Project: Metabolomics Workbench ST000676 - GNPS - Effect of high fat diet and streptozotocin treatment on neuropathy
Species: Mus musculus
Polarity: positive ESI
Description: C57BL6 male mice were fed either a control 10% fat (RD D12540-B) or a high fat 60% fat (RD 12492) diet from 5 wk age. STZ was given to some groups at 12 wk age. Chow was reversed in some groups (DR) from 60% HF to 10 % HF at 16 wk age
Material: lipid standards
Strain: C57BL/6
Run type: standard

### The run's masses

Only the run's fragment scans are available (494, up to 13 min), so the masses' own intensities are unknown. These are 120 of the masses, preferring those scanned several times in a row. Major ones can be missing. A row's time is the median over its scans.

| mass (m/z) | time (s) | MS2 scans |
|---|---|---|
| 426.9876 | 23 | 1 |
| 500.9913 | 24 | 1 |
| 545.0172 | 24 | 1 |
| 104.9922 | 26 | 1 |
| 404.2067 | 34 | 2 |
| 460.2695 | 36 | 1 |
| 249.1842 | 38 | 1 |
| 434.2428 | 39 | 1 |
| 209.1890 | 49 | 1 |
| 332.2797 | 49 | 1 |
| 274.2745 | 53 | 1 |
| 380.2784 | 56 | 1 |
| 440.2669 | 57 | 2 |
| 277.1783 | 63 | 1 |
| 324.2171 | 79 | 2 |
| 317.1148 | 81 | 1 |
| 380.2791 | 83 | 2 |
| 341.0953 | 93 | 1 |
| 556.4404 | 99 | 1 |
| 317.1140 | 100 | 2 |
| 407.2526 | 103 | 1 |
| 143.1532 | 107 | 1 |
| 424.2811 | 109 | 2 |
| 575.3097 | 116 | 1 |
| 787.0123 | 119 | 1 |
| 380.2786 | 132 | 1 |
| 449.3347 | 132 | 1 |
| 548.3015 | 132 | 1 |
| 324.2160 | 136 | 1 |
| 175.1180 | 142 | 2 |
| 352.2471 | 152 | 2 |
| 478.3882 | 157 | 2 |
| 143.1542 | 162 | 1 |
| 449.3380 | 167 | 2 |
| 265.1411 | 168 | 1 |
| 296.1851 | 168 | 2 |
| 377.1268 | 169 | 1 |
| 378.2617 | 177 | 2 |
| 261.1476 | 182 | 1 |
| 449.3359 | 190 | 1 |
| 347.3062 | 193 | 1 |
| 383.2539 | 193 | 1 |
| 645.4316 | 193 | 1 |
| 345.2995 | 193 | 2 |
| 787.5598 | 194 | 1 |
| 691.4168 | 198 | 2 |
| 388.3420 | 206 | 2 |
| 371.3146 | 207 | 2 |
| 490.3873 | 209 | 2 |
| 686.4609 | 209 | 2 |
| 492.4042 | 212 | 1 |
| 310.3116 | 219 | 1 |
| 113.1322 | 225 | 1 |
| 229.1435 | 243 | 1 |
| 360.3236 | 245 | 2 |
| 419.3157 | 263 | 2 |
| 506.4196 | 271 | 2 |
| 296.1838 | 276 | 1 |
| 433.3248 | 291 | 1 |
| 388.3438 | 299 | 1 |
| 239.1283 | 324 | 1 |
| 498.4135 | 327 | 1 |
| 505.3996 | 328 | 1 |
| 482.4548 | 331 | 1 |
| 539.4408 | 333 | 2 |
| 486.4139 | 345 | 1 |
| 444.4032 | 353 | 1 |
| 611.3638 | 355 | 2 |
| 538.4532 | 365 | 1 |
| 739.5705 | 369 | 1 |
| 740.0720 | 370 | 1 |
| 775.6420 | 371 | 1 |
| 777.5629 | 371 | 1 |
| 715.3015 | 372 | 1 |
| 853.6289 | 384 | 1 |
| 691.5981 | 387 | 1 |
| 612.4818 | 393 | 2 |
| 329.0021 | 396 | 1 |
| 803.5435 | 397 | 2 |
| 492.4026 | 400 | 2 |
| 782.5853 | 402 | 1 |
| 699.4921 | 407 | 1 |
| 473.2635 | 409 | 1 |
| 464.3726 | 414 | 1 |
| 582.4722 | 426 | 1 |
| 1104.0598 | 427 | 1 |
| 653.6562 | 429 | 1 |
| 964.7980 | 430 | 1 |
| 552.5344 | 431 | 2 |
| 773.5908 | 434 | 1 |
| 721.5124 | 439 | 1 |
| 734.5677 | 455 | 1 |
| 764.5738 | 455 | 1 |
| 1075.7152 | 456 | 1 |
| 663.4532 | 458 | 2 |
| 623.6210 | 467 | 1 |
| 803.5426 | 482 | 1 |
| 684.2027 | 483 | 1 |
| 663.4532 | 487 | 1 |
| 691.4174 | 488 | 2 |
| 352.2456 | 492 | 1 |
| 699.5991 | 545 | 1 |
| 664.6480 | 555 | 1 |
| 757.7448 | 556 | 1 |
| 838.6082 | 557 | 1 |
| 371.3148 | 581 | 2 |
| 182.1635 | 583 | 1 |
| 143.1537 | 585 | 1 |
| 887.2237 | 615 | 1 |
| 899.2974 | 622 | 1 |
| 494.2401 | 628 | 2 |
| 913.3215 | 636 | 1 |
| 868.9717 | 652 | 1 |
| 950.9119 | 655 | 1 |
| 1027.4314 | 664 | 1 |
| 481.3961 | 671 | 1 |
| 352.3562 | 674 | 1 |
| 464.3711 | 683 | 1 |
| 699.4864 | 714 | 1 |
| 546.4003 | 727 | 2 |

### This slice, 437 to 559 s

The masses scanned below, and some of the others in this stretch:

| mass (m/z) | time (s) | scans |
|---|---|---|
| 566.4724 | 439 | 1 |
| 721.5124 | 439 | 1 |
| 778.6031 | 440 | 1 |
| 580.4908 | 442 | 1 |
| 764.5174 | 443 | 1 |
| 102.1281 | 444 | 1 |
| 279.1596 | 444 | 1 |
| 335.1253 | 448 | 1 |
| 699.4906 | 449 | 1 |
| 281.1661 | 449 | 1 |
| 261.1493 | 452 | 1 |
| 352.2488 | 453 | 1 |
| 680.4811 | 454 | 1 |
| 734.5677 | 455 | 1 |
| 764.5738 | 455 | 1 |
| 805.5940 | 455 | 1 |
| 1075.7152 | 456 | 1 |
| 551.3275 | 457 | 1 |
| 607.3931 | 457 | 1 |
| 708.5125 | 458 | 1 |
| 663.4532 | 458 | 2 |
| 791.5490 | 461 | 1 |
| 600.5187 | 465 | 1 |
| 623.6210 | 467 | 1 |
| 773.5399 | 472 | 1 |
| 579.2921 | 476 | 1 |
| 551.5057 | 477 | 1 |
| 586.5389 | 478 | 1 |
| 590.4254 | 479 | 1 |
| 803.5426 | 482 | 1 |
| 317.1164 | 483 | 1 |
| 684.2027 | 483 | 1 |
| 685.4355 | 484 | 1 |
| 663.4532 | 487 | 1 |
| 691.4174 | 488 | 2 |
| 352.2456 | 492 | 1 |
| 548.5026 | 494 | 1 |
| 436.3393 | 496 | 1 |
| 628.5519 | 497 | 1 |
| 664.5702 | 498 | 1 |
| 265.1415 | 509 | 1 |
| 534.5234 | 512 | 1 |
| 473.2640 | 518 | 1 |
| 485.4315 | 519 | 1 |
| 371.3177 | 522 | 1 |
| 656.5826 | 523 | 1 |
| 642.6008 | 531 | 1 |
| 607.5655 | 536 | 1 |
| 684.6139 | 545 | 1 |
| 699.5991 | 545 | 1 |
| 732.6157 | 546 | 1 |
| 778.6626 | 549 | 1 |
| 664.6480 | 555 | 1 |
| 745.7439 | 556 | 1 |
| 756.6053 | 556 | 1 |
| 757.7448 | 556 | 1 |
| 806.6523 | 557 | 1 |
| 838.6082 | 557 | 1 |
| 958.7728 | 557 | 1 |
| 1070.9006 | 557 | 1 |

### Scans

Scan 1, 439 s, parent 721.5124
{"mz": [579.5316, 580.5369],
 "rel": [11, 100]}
Tentative composition C40H75NaO7P+. This ion alone may not settle the call.

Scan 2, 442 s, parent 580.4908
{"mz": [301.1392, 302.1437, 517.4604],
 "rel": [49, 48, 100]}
The ion is C33H67NNaO5+. This ion alone may not settle the call. (p = 0.98).
Peak assignments: m/z 517.4604 C32H62NaO3+

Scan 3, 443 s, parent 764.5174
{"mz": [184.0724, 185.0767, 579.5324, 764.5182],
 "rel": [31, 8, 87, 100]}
Tentatively the lipid PE 36:3 (C41H76NO8P, [M+Na]+). This ion alone may not settle the call. (p = 0.62)

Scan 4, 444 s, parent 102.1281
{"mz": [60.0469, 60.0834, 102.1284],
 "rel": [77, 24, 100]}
Tentative composition C6H16N+.

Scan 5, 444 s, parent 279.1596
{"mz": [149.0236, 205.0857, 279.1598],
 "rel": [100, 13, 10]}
Ion C16H23O4+, likely [M+H]+ of C16H22O4; structure open. (p = 0.77). Likely class: Benzene and substituted derivatives.
Peak assignments: m/z 279.1598 precursor; m/z 205.0857 C12H13O3+; m/z 149.0236 C8H5O3+
Ranked candidates for C16H22O4 [M+H]+: Dibutyl phthalate, CCCCOC(=O)c1ccccc1C(=O)OCCCC, p=0.44; Diisobutyl phthalate, CC(C)COC(=O)c1ccccc1C(=O)OCC(C)C, p=0.08; Octyl hydrogen phthalate, CCCCCCCCOC(=O)c1ccccc1C(=O)O, p=0.04; none of these, p=0.44

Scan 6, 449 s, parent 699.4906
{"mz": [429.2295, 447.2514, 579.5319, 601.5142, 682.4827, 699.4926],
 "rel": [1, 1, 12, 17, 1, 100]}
Ion C37H73NaO8P+, likely [M+Na]+ of C37H73O8P; structure open. (p = 0.79). Likely class: Glycerophospholipids.
Peak assignments: m/z 699.4926 precursor; m/z 601.5142 C37H70NaO4+; m/z 579.5319 C35H72NaO4+; m/z 447.2514 C22H40O7P+

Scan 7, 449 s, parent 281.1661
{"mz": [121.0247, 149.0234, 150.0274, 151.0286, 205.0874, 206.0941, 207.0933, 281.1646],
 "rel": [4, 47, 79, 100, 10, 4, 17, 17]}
Tentative composition C16H23O4+. What was isolated is the M+2 isotope of that ion.

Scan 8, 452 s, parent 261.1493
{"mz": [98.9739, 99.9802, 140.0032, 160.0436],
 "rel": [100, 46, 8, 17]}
Tentative composition C16H21O3+. Possibly formed in the source.

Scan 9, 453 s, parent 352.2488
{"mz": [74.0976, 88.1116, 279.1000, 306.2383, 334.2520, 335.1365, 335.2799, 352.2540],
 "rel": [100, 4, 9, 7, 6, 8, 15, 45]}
The ion is C20H34NO4+. This scan alone may not settle the call.

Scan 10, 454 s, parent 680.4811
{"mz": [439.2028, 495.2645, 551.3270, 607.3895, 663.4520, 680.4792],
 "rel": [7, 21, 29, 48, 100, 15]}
[M+NH4]+ of C42H63O4P, probably Tris(2,4-di-tert-butylphenyl)phosphate, CC(C)(C)c1ccc(OP(=O)(Oc2ccc(C(C)(C)C)cc2C(C)(C)C)Oc2ccc(C(C)(C)C)cc2C(C)(C)C)c(C(C)(C)C)c1. (p = 0.73). Likely class: Organic phosphoric acids and derivatives.
Peak assignments: m/z 680.4792 precursor; m/z 663.4520 C42H64O4P+; m/z 607.3895 C38H56O4P+; m/z 551.3270 C34H48O4P+; m/z 495.2645 C30H40O4P+; m/z 439.2028 C26H32O4P+
Ranked candidates for C42H63O4P [M+NH4]+: Tris(2,4-di-tert-butylphenyl)phosphate, CC(C)(C)c1ccc(OP(=O)(Oc2ccc(C(C)(C)C)cc2C(C)(C)C)Oc2ccc(C(C)(C)C)cc2C(C)(C)C)c(C(C)(C)C)c1, p=0.73; tris(3,5-ditert-butylphenyl) phosphate, CC(C)(C)c1cc(OP(=O)(Oc2cc(C(C)(C)C)cc(C(C)(C)C)c2)Oc2cc(C(C)(C)C)cc(C(C)(C)C)c2)cc(C(C)(C)C)c1, p=0.04; none of these, p=0.23

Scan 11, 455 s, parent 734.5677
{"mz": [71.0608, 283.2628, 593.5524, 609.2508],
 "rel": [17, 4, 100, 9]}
Level 3: PE 35:0 | C40H80NO8P | [M+H]+.
Peak assignments: m/z 593.5524 C38H73O4+; m/z 283.2628 C18H35O2+

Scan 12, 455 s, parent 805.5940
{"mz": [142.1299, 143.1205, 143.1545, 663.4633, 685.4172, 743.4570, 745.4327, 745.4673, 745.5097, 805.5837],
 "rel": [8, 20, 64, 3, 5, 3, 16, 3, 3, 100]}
Tentative composition C46H86KO8+. This ion alone may not settle the call.

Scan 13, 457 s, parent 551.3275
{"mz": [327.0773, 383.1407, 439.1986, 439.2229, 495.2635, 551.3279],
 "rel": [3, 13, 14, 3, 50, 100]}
[M+H]+ of C34H47O4P; a weak lead is bis(2,4-ditert-butylphenyl) phenyl phosphate, CC(C)(C)c1ccc(OP(=O)(Oc2ccccc2)Oc2ccc(C(C)(C)C)cc2C(C)(C)C)c(C(C)(C)C)c1 or something close to it. (p = 0.52). Likely class: Organic phosphoric acids and derivatives.
Peak assignments: m/z 551.3279 precursor; m/z 495.2635 C30H40O4P+; m/z 383.1407 C22H24O4P+; m/z 327.0773 C18H16O4P+
Ranked candidates for C34H47O4P [M+H]+: bis(2,4-ditert-butylphenyl) phenyl phosphate, CC(C)(C)c1ccc(OP(=O)(Oc2ccccc2)Oc2ccc(C(C)(C)C)cc2C(C)(C)C)c(C(C)(C)C)c1, p=0.33; none of these, p=0.67

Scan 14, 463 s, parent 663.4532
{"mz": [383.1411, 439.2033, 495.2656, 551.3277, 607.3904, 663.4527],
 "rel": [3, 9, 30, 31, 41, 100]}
Appears at about the same time as scan 10, and together they fit one molecule, C42H63O4P, as [M+NH4]+ there and [M+H]+ here. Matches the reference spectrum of Tris(2,4-di-tert-butylphenyl)phosphate. Formula C42H63O4P, ion [M+H]+, structure CC(C)(C)c1cc(C(C)(C)C)ccc1OP(=O)(Oc1ccc(C(C)(C)C)cc1C(C)(C)C)Oc1ccc(C(C)(C)C)cc1C(C)(C)C. Compound class: Organic acids and derivatives / Organic phosphoric acids and derivatives.
Peak assignments: m/z 663.4527 precursor; m/z 607.3904 C38H56O4P+; m/z 551.3277 C34H48O4P+; m/z 495.2656 C30H40O4P+; m/z 439.2033 C26H32O4P+; m/z 383.1411 C22H24O4P+

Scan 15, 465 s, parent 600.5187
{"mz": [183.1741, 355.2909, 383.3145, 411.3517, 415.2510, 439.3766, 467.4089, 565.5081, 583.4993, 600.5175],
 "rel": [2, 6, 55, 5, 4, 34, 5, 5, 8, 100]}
triacylglycerol; TG 32:0; C35H66O6; [M+NH4]+.
Peak assignments: m/z 600.5175 precursor; m/z 467.4089 C29H55O4+; m/z 439.3766 C27H51O4+; m/z 383.3145 C23H43O4+; m/z 183.1741 C12H23O+

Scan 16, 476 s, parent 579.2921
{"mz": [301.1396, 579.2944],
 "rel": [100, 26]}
The ion is C32H44NaO8+. (p = 0.92).
Peak assignments: m/z 579.2944 precursor; m/z 301.1396 C16H22NaO4+

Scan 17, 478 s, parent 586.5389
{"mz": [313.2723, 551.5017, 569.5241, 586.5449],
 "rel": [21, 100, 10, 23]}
diacylglycerol; DG 16:0_16:0; C35H68O5; [M+NH4]+.
Peak assignments: m/z 586.5449 precursor; m/z 551.5017 C35H67O4+; m/z 313.2723 C19H37O3+

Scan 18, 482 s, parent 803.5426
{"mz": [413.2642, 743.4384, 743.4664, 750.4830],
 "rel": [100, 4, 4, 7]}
The ion is C48H76NaO8+. (p = 0.97).
Peak assignments: m/z 413.2642 C24H38NaO4+

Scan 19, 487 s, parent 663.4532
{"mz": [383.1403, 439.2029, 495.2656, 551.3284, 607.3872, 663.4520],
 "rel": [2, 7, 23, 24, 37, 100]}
C42H63O4P, seen as [M+H]+. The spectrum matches Tris(2,4-di-tert-butylphenyl)phosphate, CC(C)(C)c1ccc(OP(=O)(Oc2ccc(C(C)(C)C)cc2C(C)(C)C)Oc2ccc(C(C)(C)C)cc2C(C)(C)C)c(C(C)(C)C)c1 (MSI level 2). Belongs to Organic acids and derivatives / Organic phosphoric acids and derivatives.
Peak assignments: m/z 663.4520 precursor; m/z 607.3872 C38H56O4P+; m/z 551.3284 C34H48O4P+; m/z 495.2656 C30H40O4P+; m/z 439.2029 C26H32O4P+; m/z 383.1403 C22H24O4P+

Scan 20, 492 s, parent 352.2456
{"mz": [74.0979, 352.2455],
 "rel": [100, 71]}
Tentative composition C20H34NO4+. This scan alone may not settle the call.

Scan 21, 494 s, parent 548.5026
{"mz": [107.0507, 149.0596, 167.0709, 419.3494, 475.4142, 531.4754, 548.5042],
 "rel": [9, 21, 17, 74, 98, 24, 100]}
The ion is C35H66NO3+. (p = 1.00). Likely class: Fatty Acyls.
Peak assignments: m/z 548.5042 precursor; m/z 531.4754 C35H63O3+; m/z 475.4142 C31H55O3+; m/z 419.3494 C27H47O3+; m/z 167.0709 C9H11O3+; m/z 149.0596 C9H9O2+

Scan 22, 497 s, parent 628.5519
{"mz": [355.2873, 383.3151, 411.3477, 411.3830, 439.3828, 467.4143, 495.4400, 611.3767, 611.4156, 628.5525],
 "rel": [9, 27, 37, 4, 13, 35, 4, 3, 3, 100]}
triacylglycerol; TG 34:0; C37H70O6; [M+NH4]+.
Peak assignments: m/z 628.5525 precursor; m/z 495.4400 C31H59O4+; m/z 411.3830 C26H51O3+; m/z 411.3477 C25H47O4+; m/z 383.3151 C23H43O4+

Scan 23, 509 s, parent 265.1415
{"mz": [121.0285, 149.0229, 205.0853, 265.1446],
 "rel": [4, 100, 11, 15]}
[M+H]+ of C15H20O4; a weak lead is CCCCOC(=O)c1ccccc1C(=O)OCCC or something close to it. (p = 0.51). Likely class: Benzene and substituted derivatives.
Peak assignments: m/z 265.1446 precursor; m/z 205.0853 C12H13O3+; m/z 149.0229 C8H5O3+; m/z 121.0285 C7H5O2+
Ranked candidates for C15H20O4 [M+H]+: CCCCOC(=O)c1ccccc1C(=O)OCCC, p=0.26; none of these, p=0.74

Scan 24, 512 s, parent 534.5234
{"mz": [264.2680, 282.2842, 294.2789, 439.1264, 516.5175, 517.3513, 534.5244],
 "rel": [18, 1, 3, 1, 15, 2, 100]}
Cer 18:1;O2/17:0, C35H69NO3, [M+H-H2O]+; ceramide by its class-specific fragments.
Peak assignments: m/z 534.5244 precursor; m/z 294.2789 C19H36NO+; m/z 264.2680 C18H34N+

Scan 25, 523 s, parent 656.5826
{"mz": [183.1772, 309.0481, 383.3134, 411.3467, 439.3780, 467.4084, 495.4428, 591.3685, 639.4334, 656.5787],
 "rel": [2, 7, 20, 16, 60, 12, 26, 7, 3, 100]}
[M+NH4]+ of TG 36:0, C39H74O6 (rule-based lipid annotation).
Peak assignments: m/z 656.5787 precursor; m/z 467.4084 C29H55O4+; m/z 439.3780 C27H51O4+; m/z 411.3467 C25H47O4+; m/z 383.3134 C23H43O4+

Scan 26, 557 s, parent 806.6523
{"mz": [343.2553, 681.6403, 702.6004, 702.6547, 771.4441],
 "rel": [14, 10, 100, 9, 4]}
Tentatively the lipid HexCer 40:1;O2 (C46H89NO8, [M+Na]+). This ion alone may not settle the call. (p = 0.55).
Peak assignments: m/z 681.6403 C43H85O5+

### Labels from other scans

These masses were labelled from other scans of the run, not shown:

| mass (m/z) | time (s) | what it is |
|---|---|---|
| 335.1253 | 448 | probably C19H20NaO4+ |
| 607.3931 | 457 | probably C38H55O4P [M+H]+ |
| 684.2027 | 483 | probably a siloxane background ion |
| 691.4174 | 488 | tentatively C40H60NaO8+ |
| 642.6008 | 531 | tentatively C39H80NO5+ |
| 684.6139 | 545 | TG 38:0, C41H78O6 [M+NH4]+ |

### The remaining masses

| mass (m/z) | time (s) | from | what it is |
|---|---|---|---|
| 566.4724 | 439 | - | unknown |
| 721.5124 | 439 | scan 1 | tentatively C40H75NaO7P+ |
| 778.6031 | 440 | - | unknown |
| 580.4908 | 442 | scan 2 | probably C33H67NNaO5+ |
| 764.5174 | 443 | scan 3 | tentatively PE 36:3, C41H76NO8P [M+Na]+ |
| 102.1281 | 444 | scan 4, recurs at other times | tentatively C6H16N+ (perhaps background, or a peak's tail) |
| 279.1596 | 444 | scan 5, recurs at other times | probably C16H22O4 [M+H]+ (perhaps background, or a peak's tail) |
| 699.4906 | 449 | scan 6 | probably C37H73O8P [M+Na]+ |
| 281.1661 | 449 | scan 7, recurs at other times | perhaps an isotope peak of C16H23O4+ (perhaps background, or a peak's tail) |
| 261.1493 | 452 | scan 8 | tentatively C16H21O3+ |
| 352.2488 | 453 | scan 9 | probably C20H34NO4+ |
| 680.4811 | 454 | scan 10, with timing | probably [M+NH4]+ of the molecule that gives 663.4532 (putatively Tris(2,4-di-tert-butylphenyl)phosphate), usually a lab contaminant |
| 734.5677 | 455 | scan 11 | PE 35:0, C40H80NO8P [M+H]+ |
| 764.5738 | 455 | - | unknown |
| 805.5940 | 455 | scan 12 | tentatively C46H86KO8+ |
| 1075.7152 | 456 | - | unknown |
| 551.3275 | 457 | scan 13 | tentatively bis(2,4-ditert-butylphenyl) phenyl phosphate or an isomer, C34H47O4P [M+H]+, usually a lab contaminant |
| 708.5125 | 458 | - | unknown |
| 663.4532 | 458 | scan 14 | putatively Tris(2,4-di-tert-butylphenyl)phosphate, C42H63O4P [M+H]+, usually a lab contaminant |
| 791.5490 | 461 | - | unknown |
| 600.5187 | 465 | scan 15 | TG 32:0, C35H66O6 [M+NH4]+ |
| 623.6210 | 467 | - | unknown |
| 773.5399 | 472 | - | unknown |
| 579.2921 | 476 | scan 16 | C32H44NaO8+ |
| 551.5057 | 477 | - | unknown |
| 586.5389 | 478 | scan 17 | DG 16:0_16:0, C35H68O5 [M+NH4]+ |
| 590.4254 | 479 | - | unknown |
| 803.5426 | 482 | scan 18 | C48H76NaO8+ |
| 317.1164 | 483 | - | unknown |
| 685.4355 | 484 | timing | probably [M+Na]+ of the molecule that gives 663.4532 (putatively Tris(2,4-di-tert-butylphenyl)phosphate), usually a lab contaminant |
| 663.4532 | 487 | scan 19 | putatively Tris(2,4-di-tert-butylphenyl)phosphate, C42H63O4P [M+H]+, usually a lab contaminant |
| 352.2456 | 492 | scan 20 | tentatively C20H34NO4+ |
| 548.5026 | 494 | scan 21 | C35H66NO3+ |
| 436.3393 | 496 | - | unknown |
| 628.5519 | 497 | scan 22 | TG 34:0, C37H70O6 [M+NH4]+ |
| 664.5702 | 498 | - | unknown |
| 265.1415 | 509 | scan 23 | tentatively CCCCOC(=O)c1ccccc1C(=O)OCCC or an isomer, C15H20O4 [M+H]+, usually a lab contaminant |
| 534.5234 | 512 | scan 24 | Cer 18:1;O2/17:0, C35H69NO3 [M+H-H2O]+ |
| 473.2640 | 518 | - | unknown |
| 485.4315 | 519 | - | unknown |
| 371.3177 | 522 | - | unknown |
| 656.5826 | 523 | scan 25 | TG 36:0, C39H74O6 [M+NH4]+ |
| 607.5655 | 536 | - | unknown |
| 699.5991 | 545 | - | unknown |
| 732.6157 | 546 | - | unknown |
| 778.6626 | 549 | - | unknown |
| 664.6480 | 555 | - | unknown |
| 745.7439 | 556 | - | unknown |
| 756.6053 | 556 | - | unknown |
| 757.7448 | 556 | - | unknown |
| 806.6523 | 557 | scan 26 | tentatively HexCer 40:1;O2, C46H89NO8 [M+Na]+ |
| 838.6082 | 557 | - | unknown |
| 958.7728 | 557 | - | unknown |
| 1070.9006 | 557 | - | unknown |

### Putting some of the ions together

- At 458 s, 2 masses probably come from one molecule, putatively Tris(2,4-di-tert-butylphenyl)phosphate (C42H63O4P), usually a lab contaminant: 663.4532 [M+H]+ and 680.4811 [M+NH4]+.
- At 487 s, 2 masses probably come from one molecule, putatively Tris(2,4-di-tert-butylphenyl)phosphate (C42H63O4P), usually a lab contaminant: 663.4532 [M+H]+ and 685.4355 [M+Na]+.